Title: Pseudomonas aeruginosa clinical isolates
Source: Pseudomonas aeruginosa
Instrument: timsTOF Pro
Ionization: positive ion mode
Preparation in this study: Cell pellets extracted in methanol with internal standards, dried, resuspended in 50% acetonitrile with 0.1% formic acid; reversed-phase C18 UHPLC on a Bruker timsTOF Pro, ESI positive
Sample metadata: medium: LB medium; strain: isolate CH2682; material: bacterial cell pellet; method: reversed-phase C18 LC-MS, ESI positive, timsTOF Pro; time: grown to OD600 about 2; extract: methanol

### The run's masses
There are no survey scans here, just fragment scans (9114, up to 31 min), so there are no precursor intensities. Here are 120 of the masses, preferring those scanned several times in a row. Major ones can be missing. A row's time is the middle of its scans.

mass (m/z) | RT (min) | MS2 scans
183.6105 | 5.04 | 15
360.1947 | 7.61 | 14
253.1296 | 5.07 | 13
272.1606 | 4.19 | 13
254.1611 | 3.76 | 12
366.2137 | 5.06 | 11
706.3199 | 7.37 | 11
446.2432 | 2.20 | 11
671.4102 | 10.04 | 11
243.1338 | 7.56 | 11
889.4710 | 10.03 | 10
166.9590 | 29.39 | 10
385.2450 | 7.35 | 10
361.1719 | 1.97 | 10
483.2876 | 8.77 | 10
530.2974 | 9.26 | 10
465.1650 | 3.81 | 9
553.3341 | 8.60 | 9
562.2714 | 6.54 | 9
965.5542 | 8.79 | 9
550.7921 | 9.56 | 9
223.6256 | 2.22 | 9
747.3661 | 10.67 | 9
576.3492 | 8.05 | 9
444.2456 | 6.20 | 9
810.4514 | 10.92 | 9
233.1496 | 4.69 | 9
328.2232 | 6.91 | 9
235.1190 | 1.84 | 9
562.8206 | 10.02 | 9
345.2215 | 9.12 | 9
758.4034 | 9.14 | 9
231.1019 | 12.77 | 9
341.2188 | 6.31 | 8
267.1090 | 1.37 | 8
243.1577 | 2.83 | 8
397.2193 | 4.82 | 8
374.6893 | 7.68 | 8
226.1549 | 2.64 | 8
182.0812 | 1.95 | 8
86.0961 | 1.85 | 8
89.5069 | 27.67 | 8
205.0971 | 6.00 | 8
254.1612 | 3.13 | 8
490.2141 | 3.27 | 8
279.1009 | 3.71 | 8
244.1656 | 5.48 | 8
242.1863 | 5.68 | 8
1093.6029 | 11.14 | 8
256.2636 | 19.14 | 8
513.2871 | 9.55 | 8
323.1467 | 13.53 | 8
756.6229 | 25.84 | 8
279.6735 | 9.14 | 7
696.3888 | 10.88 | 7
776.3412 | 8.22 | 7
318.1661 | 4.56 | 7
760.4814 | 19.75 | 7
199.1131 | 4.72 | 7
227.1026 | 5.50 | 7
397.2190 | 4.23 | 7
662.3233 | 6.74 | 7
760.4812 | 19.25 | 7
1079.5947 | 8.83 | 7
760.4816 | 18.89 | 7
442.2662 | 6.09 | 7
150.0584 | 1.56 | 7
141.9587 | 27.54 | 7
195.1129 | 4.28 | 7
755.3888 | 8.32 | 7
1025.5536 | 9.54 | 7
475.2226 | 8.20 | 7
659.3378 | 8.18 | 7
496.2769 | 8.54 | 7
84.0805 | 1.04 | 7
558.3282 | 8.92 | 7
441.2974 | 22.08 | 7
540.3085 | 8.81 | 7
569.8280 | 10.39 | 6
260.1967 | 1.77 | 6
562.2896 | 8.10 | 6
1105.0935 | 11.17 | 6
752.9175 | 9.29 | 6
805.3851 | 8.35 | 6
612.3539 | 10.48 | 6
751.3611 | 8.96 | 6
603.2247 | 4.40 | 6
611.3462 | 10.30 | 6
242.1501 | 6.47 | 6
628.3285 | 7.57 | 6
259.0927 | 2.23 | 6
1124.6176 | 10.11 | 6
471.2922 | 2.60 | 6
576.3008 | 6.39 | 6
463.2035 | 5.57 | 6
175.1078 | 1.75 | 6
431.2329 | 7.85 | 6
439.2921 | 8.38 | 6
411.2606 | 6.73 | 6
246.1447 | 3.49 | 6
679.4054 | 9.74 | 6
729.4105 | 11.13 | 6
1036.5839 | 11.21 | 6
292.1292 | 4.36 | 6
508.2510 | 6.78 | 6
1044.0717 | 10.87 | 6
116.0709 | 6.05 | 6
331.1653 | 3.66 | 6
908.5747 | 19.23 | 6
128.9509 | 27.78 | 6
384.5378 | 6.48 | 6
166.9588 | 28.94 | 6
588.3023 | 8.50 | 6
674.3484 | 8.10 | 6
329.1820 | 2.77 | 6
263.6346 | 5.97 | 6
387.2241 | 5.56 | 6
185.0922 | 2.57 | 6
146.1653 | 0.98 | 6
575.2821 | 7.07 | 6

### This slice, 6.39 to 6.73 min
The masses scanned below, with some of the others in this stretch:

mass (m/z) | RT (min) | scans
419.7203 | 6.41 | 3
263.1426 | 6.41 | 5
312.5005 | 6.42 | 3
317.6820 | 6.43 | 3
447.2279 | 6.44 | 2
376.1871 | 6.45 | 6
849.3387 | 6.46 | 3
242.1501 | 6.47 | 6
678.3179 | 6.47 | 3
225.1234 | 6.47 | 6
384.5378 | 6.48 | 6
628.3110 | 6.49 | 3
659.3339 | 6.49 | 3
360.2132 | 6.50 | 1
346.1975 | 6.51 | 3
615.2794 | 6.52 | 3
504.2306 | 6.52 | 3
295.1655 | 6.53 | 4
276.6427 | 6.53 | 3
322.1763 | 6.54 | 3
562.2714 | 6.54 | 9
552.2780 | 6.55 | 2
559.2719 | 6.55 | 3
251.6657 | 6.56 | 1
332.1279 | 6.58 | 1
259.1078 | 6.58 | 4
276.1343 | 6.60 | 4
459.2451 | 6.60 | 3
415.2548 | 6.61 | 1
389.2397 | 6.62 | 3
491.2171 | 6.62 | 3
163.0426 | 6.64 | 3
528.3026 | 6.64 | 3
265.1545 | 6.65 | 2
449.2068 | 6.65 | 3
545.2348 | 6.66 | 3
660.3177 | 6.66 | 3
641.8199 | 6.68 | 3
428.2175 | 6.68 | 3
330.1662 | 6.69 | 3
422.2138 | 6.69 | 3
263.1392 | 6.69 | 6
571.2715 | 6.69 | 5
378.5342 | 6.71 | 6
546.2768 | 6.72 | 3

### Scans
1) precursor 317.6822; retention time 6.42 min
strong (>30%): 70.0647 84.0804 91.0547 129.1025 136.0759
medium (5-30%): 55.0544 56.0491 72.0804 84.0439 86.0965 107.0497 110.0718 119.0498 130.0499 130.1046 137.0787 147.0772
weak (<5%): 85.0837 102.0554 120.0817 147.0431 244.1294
By mass alone: 107.0497 C7H7O+, 91.0547 C7H7+, 86.0965 C5H12N+, 84.0804 C5H10N+, 84.0439 C4H6NO+, 72.0804 C4H10N+, 70.0647 C4H8N+, 56.0491 C3H6N+, 55.0544 C4H7+. Possible markers: 91.0547 (benzyl or tropylium), 86.0965 (leucine or isoleucine immonium), 84.0804 (lysine or pipecolate immonium).

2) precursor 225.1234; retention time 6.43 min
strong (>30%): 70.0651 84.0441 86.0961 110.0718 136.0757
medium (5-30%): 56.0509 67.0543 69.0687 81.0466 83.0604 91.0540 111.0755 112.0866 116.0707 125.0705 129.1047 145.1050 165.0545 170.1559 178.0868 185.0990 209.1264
Best ion formula, uncertain: C11H17N2O3+.
Fragment ions: 67.0543: C5H7+ | 70.0651: C4H8N+ | 83.0604: C4H7N2+ | 84.0441: C4H6NO+ | 86.0961: C5H12N+ | 91.0540: C7H7+ | 116.0707: C5H10NO2+ | 125.0705: C6H9N2O+ | 136.0757: C8H10NO+ (loss of C3H7NO2) | 165.0545: C9H9O3+ (loss of C2H8N2) | 178.0868: C10H12NO2+ (loss of CH5NO)

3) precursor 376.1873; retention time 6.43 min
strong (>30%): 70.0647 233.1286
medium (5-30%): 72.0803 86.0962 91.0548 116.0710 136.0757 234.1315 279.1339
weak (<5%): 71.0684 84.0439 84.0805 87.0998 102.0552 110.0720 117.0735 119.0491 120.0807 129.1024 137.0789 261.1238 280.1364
Ion C19H26N3O5+, likely [M+H]+ of C19H25N3O5; structure open. This scan alone may not settle the call.
Chance of each structure for C19H25N3O5 [M+H]+: 42% Pro-Tyr-Pro, O=C(NC(Cc1ccc(O)cc1)C(=O)N1CCCC1C(=O)O)C1CCCN1 | 5% Tyr-Pro-Pro, NC(Cc1ccc(O)cc1)C(=O)N1CCCC1C(=O)N1CCCC1C(=O)O | 53% something else
Fragment ions: 70.0647: C4H8N+ | 72.0803: C4H10N+ | 84.0439: C4H6NO+ | 84.0805: C5H10N+ | 86.0962: C5H12N+ | 91.0548: C7H7+ | 116.0710: C5H10NO2+ | 119.0491: C8H7O+ | 136.0757: C8H10NO+ | 233.1286: C13H17N2O2+ | 279.1339: C14H19N2O4+ (loss of C5H7NO)

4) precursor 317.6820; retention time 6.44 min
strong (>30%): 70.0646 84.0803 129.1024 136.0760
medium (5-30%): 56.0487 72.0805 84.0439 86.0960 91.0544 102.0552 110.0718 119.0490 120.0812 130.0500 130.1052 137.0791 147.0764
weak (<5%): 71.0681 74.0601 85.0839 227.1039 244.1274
By mass alone: 102.0552 C4H8NO2+, 91.0544 C7H7+, 86.0960 C5H12N+, 84.0803 C5H10N+, 84.0439 C4H6NO+, 72.0805 C4H10N+, 70.0646 C4H8N+. Possible markers: 91.0544 (benzyl or tropylium), 86.0960 (leucine or isoleucine immonium), 84.0803 (lysine or pipecolate immonium).

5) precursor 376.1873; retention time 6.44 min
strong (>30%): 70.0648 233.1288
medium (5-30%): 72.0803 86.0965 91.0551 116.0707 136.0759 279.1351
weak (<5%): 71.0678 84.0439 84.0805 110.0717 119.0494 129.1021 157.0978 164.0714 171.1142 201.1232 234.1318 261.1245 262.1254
Ion C19H26N3O5+, likely [M+H]+ of C19H25N3O5; structure open. This scan alone may not settle the call.
Chance of each structure for C19H25N3O5 [M+H]+: 42% Pro-Tyr-Pro, O=C(NC(Cc1ccc(O)cc1)C(=O)N1CCCC1C(=O)O)C1CCCN1 | 5% Tyr-Pro-Pro, NC(Cc1ccc(O)cc1)C(=O)N1CCCC1C(=O)N1CCCC1C(=O)O | 53% something else
Fragment ions: 70.0648: C4H8N+ | 72.0803: C4H10N+ | 86.0965: C5H12N+ | 91.0551: C7H7+ | 116.0707: C5H10NO2+ | 136.0759: C8H10NO+ | 233.1288: C13H17N2O2+ | 261.1245: C14H17N2O3+ | 279.1351: C14H19N2O4+ (loss of C5H7NO)

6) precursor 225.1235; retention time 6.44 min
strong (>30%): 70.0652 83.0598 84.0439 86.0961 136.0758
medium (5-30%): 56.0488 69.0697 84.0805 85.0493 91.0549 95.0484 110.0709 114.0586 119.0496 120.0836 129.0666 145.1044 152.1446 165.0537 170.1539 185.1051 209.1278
Best ion formula, uncertain: C11H17N2O3+.
Fragment ions: 56.0488: C3H6N+ | 69.0697: C5H9+ | 70.0652: C4H8N+ | 83.0598: C4H7N2+ | 84.0439: C4H6NO+ | 84.0805: C5H10N+ | 86.0961: C5H12N+ | 91.0549: C7H7+ | 95.0484: C6H7O+ | 119.0496: C8H7O+ | 129.0666: C5H9N2O2+ (loss of C6H8O) | 136.0758: C8H10NO+ (loss of C3H7NO2)

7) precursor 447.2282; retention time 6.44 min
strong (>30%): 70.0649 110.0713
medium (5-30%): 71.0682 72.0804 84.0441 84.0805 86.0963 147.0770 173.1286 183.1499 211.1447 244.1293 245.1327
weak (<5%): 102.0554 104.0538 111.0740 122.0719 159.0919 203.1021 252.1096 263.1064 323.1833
Best ion formula, uncertain: C19H35N4O6S+.
Fragment ions: 70.0649: C4H8N+ | 72.0804: C4H10N+ | 84.0441: C4H6NO+ | 84.0805: C5H10N+ | 86.0963: C5H12N+ | 104.0538: C4H10NS+ | 110.0713: C5H8N3+ | 147.0770: C5H11N2O3+ | 173.1286: C8H17N2O2+ | 183.1499: C10H19N2O+ | 211.1447: C11H19N2O2+ | 244.1293: C10H18N3O4+ | 263.1064: C10H19N2O4S+

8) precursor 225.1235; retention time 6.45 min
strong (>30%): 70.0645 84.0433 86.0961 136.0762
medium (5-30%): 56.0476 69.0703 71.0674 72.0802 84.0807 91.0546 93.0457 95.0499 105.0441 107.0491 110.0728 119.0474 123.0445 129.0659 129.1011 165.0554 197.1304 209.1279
Ion C11H17N2O3+, likely [M+H]+ of C11H16N2O3; structure open. Likely class: Carboxylic acids and derivatives.
Chance of each structure for C11H16N2O3 [M+H]+: 11% 2-aminoethyl (2S)-2-amino-3-(4-hydroxyphenyl)propanoate, NCCOC(=O)C(N)Cc1ccc(O)cc1 (in silico) | 89% something else
Fragment ions: 69.0703: C5H9+ | 70.0645: C4H8N+ | 72.0802: C4H10N+ | 84.0807: C5H10N+ | 86.0961: C5H12N+ | 91.0546: C7H7+ | 93.0457: C5H5N2+ | 95.0499: C6H7O+ | 105.0441: C6H5N2+ | 107.0491: C7H7O+ | 123.0445: C7H7O2+ | 129.0659: C5H9N2O2+ (loss of C6H8O) | 136.0762: C8H10NO+ (loss of C3H7NO2) | 165.0554: C9H9O3+ (loss of C2H8N2)

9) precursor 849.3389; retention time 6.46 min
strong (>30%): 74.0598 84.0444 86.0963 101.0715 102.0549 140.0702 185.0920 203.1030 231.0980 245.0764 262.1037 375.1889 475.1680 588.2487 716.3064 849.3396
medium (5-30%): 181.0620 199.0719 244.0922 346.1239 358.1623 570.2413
By mass alone: 102.0549 C4H8NO2+, 101.0715 C4H9N2O+, 86.0963 C5H12N+, 84.0444 C4H6NO+, 74.0598 C3H8NO+. Possible markers: 86.0963 (leucine or isoleucine immonium), 84.0444 (glutamate or glutamine fragment).

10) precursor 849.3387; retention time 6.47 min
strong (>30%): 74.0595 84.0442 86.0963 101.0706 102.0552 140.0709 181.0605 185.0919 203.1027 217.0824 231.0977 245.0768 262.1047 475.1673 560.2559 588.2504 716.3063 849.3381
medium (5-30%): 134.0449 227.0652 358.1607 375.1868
By mass alone: 140.0709 C7H10NO2+, 102.0552 C4H8NO2+, 101.0706 C4H9N2O+, 86.0963 C5H12N+, 84.0442 C4H6NO+, 74.0595 C3H8NO+. Possible markers: 86.0963 (leucine or isoleucine immonium), 84.0442 (glutamate or glutamine fragment).

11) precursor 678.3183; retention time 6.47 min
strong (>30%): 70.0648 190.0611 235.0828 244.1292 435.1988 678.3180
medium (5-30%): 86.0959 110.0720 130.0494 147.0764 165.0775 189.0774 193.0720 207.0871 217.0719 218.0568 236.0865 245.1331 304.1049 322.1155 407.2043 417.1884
Best ion formula, uncertain: C29H44N9O10+.
Fragment ions: 70.0648: C4H8N+ | 86.0959: C5H12N+ | 110.0720: C5H8N3+ | 130.0494: C5H8NO3+ | 147.0764: C5H11N2O3+ | 165.0775: C7H9N4O+ | 189.0774: C9H9N4O+ | 190.0611: C9H8N3O2+ | 193.0720: C8H9N4O2+ | 217.0719: C10H9N4O2+ | 218.0568: C10H8N3O3+ | 235.0828: C10H11N4O3+ | 244.1292: C10H18N3O4+ | 678.3180: C29H44N9O10+ precursor

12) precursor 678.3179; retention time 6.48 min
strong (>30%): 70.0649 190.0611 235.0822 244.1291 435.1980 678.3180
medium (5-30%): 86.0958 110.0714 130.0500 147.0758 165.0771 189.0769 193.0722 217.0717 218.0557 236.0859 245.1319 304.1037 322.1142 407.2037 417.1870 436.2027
Best ion formula, uncertain: C29H44N9O10+.
Fragment ions: 70.0649: C4H8N+ | 86.0958: C5H12N+ | 110.0714: C5H8N3+ | 130.0500: C5H8NO3+ | 147.0758: C5H11N2O3+ | 165.0771: C7H9N4O+ | 189.0769: C9H9N4O+ | 190.0611: C9H8N3O2+ | 193.0722: C8H9N4O2+ | 218.0557: C10H8N3O3+ | 244.1291: C10H18N3O4+ | 678.3180: C29H44N9O10+ precursor

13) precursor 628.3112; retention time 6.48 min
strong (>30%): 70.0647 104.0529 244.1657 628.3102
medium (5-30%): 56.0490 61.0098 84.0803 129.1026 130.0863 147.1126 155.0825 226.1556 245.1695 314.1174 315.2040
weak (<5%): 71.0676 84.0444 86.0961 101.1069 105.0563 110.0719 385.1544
Ion C27H46N7O8S+, likely [M+H]+ of C27H45N7O8S; structure open. Likely class: Polypeptides.
Chance of each structure for C27H45N7O8S [M+H]+: 14% CSCCC(NC(=O)C(C)NC(=O)C1CCC(=O)N1)C(=O)NC(C)C(=O)N1CCCC1C(=O)NC(CCCCN)C(=O)O (in silico) | 86% something else
Fragment ions: 56.0490: C3H6N+ | 61.0098: C2H5S+ | 70.0647: C4H8N+ | 84.0444: C4H6NO+ | 84.0803: C5H10N+ | 86.0961: C5H12N+ | 101.1069: C5H13N2+ | 104.0529: C4H10NS+ | 129.1026: C6H13N2O+ | 130.0863: C6H12NO2+ | 147.1126: C6H15N2O2+ | 155.0825: C7H11N2O2+ | 226.1556: C11H20N3O2+ | 244.1657: C11H22N3O3+ | 385.1544: C16H25N4O5S+ | 628.3102: C27H46N7O8S+ precursor

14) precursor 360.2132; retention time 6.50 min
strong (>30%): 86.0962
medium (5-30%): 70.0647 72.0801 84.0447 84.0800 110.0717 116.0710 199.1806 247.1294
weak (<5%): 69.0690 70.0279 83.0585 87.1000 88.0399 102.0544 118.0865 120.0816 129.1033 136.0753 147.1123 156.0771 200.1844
Ion C16H30N3O6+, likely [M+H]+ of C16H29N3O6; structure open.
Chance of each structure for C16H29N3O6 [M+H]+: 11% Ile-Ile-Asp, CCC(C)C(N)C(=O)NC(C(=O)NC(CC(=O)O)C(=O)O)C(C)CC | 9% Ile-Leu-Asp, CCC(C)C(N)C(=O)NC(CC(C)C)C(=O)NC(CC(=O)O)C(=O)O | 8% Leu-Ile-Asp, CCC(C)C(NC(=O)C(N)CC(C)C)C(=O)NC(CC(=O)O)C(=O)O | 6% Leu-Leu-Asp, CC(C)CC(N)C(=O)NC(CC(C)C)C(=O)NC(CC(=O)O)C(=O)O | 66% something else
Fragment ions: 69.0690: C5H9+ | 70.0647: C4H8N+ | 72.0801: C4H10N+ | 84.0447: C4H6NO+ | 84.0800: C5H10N+ | 86.0962: C5H12N+ | 110.0717: C5H8N3+ | 116.0710: C5H10NO2+ | 199.1806: C11H23N2O+ | 247.1294: C10H19N2O5+

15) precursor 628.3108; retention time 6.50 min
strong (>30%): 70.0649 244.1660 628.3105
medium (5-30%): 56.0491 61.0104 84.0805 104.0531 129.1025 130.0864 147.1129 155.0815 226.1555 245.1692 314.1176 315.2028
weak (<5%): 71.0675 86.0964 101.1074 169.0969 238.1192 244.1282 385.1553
The ion is C27H46N7O8S+. Likely class: Polypeptides.
Fragment ions: 56.0491: C3H6N+ | 61.0104: C2H5S+ | 70.0649: C4H8N+ | 84.0805: C5H10N+ | 104.0531: C4H10NS+ | 129.1025: C6H13N2O+ | 130.0864: C6H12NO2+ | 147.1129: C6H15N2O2+ | 155.0815: C7H11N2O2+ | 226.1555: C11H20N3O2+ | 244.1660: C11H22N3O3+ | 315.2028: C14H27N4O4+ | 628.3105: C27H46N7O8S+ precursor

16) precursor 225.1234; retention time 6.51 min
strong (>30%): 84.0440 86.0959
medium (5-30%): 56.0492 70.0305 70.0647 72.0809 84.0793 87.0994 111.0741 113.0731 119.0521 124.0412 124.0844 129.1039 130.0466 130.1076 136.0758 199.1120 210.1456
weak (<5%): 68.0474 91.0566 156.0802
Ion C11H17N2O3+, likely [M+H]+ of C11H16N2O3; structure open. Likely class: Carboxylic acids and derivatives.
Fragment ions: 56.0492: C3H6N+ | 70.0647: C4H8N+ | 72.0809: C4H10N+ | 84.0440: C4H6NO+ | 86.0959: C5H12N+ | 136.0758: C8H10NO+ (loss of C3H7NO2)

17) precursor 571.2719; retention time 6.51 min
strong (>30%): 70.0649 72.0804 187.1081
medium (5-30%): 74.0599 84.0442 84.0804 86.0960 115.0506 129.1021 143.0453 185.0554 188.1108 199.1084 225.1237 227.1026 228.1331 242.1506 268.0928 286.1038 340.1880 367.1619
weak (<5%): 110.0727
Ion C24H39N6O10+, likely [M+H]+ of C24H38N6O10; structure open.
Fragment ions: 70.0649: C4H8N+ | 72.0804: C4H10N+ | 74.0599: C3H8NO+ | 84.0442: C4H6NO+ | 84.0804: C5H10N+ | 86.0960: C5H12N+ | 115.0506: C4H7N2O2+ | 129.1021: C6H13N2O+ | 143.0453: C5H7N2O3+ | 185.0554: C7H9N2O4+ | 187.1081: C8H15N2O3+ | 199.1084: C9H15N2O3+ | 225.1237: C11H17N2O3+ | 227.1026: C10H15N2O4+ | 242.1506: C11H20N3O3+ | 268.0928: C11H14N3O5+ | 286.1038: C11H16N3O6+ | 340.1880: C16H26N3O5+ | 367.1619: C16H23N4O6+

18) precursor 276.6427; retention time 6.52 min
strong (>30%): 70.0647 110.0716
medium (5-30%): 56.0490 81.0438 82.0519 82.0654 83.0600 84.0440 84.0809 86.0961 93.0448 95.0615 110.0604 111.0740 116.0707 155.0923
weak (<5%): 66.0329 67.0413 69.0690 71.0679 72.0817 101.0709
By mass alone: 70.0647 C4H8N+, 56.0490 C3H6N+. Possible markers: 70.0647 (proline immonium).

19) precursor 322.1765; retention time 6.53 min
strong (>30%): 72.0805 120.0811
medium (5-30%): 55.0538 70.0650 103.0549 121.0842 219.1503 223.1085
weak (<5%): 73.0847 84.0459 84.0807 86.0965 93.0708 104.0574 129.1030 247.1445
[M+H]+ of C16H23N3O4; probably Val-Phe-Gly, CC(C)C(N)C(=O)NC(Cc1ccccc1)C(=O)NCC(=O)O or a near isomer. Likely class: Polypeptides.
Fragment ions: 55.0538: C4H7+ | 70.0650: C4H8N+ | 72.0805: C4H10N+ | 103.0549: C8H7+ | 120.0811: C8H10N+ | 219.1503: C13H19N2O+ | 223.1085: C11H15N2O3+ (loss of C5H9NO)

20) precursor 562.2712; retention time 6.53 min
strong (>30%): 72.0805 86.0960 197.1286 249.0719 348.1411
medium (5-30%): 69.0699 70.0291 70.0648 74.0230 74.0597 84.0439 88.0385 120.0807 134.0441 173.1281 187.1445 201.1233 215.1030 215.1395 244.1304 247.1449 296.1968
Ion C23H40N5O11+, likely [M+H]+ of C23H39N5O11; structure open.
Fragment ions: 69.0699: C5H9+ | 70.0291: C3H4NO+ | 70.0648: C4H8N+ | 72.0805: C4H10N+ | 74.0230: C2H4NO2+ | 74.0597: C3H8NO+ | 84.0439: C4H6NO+ | 86.0960: C5H12N+ | 88.0385: C3H6NO2+ | 120.0807: C8H10N+ | 134.0441: C4H8NO4+ | 173.1281: C8H17N2O2+ | 187.1445: C9H19N2O2+ | 197.1286: C10H17N2O2+ | 201.1233: C9H17N2O3+ | 215.1030: C9H15N2O4+ | 215.1395: C10H19N2O3+ | 247.1449: C14H19N2O2+ | 249.0719: C8H13N2O7+ | 296.1968: C15H26N3O3+ | 348.1411: C13H22N3O8+

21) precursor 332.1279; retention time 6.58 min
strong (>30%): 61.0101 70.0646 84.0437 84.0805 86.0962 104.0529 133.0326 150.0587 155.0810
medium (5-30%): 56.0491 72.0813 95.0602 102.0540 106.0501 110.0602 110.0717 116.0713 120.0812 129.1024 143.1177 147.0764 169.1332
Ion C13H22N3O5S+, likely [M+H]+ of C13H21N3O5S; structure open.
Chance of each structure: 19% CSCCC(NC(=O)C(C)NC(=O)C1CCC(=O)N1)C(=O)O as [M+H]+ (in silico) | 7% Glu-Ala-Met, CSCCC(NC(=O)C(C)NC(=O)C(N)CCC(=O)O)C(=O)O as [M+H-H2O]+ | 74% something else
Fragment ions: 56.0491: C3H6N+ | 61.0101: C2H5S+ | 70.0646: C4H8N+ | 72.0813: C4H10N+ | 84.0437: C4H6NO+ | 84.0805: C5H10N+ | 86.0962: C5H12N+ | 95.0602: C5H7N2+ | 104.0529: C4H10NS+ | 106.0501: C3H8NO3+ | 110.0602: C6H8NO+ | 110.0717: C5H8N3+ | 116.0713: C5H10NO2+ | 120.0812: C8H10N+ | 129.1024: C6H13N2O+ | 133.0326: C5H9O2S+ | 143.1177: C7H15N2O+ | 147.0764: C5H11N2O3+ | 150.0587: C5H12NO2S+ | 155.0810: C7H11N2O2+ | 169.1332: C9H17N2O+

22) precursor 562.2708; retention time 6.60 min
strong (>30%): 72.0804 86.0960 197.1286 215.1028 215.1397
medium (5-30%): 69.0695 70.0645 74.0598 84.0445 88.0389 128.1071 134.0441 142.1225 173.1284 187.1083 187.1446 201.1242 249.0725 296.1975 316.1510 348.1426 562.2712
Ion C23H40N5O11+, likely [M+H]+ of C23H39N5O11; structure open.
Chance of each structure for C23H39N5O11 [M+H]+: 17% CCC(C)C(N)C(=O)NC(C(=O)NC(C(=O)NC(CC(=O)O)C(=O)NC(CC(=O)O)C(=O)O)C(C)C)C(C)O (in silico) | 83% something else
Fragment ions: 69.0695: C5H9+ | 70.0645: C4H8N+ | 72.0804: C4H10N+ | 74.0598: C3H8NO+ | 84.0445: C4H6NO+ | 86.0960: C5H12N+ | 88.0389: C3H6NO2+ | 128.1071: C7H14NO+ | 134.0441: C4H8NO4+ | 142.1225: C8H16NO+ | 173.1284: C8H17N2O2+ | 187.1083: C8H15N2O3+ | 187.1446: C9H19N2O2+ | 197.1286: C10H17N2O2+ | 201.1242: C9H17N2O3+ | 215.1028: C9H15N2O4+ | 215.1397: C10H19N2O3+ | 249.0725: C8H13N2O7+ | 296.1975: C15H26N3O3+ | 316.1510: C13H22N3O6+ | 348.1426: C15H24O9+• | 562.2712: C23H40N5O11+ precursor

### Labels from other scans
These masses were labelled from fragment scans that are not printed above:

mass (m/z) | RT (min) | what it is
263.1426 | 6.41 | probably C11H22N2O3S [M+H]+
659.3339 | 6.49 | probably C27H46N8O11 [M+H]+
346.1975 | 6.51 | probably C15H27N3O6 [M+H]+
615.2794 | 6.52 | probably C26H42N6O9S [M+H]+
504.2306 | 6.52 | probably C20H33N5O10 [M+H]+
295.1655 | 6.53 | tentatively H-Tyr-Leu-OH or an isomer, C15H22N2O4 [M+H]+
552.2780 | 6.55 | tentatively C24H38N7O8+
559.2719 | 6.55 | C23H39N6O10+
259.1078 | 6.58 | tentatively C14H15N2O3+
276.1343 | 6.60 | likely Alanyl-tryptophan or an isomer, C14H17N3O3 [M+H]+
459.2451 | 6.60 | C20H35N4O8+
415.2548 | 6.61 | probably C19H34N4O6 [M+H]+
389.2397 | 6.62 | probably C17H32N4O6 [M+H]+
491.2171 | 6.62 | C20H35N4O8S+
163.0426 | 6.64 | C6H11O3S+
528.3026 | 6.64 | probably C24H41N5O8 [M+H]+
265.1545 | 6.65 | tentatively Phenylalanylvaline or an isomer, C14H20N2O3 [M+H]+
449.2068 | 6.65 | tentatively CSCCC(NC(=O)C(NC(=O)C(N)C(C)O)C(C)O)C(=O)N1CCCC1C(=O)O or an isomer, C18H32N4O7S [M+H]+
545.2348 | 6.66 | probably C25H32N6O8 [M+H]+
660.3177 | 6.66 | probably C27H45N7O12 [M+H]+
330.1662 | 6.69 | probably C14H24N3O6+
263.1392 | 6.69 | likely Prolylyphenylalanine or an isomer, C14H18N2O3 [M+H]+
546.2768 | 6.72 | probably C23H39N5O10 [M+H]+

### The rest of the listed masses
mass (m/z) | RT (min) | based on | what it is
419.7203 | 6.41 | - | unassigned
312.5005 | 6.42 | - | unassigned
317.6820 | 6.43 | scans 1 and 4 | unassigned
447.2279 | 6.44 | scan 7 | tentatively C19H35N4O6S+
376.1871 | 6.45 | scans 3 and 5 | probably C19H25N3O5 [M+H]+
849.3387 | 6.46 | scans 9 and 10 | unassigned
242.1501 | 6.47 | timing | probably [M+NH4]+ of the molecule that gives 225.1234 (C11H16N2O3)
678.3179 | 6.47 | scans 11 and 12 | tentatively C29H44N9O10+
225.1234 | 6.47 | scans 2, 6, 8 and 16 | probably C11H16N2O3 [M+H]+
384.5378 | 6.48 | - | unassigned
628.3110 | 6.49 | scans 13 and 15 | probably C27H45N7O8S [M+H]+
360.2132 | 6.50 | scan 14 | probably C16H29N3O6 [M+H]+
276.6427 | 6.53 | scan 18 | unassigned
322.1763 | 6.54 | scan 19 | likely Val-Phe-Gly or an isomer, C16H23N3O4 [M+H]+
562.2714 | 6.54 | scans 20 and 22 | probably C23H39N5O11 [M+H]+
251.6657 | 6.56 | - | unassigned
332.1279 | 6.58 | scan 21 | probably C13H21N3O5S [M+H]+
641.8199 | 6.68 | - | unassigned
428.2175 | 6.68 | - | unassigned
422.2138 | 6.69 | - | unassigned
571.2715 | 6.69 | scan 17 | probably C24H38N6O10 [M+H]+
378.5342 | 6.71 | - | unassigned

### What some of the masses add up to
- At 6.47 min, 2 masses probably come from one molecule, C11H16N2O3: 225.1234 [M+H]+ and 242.1501 [M+NH4]+.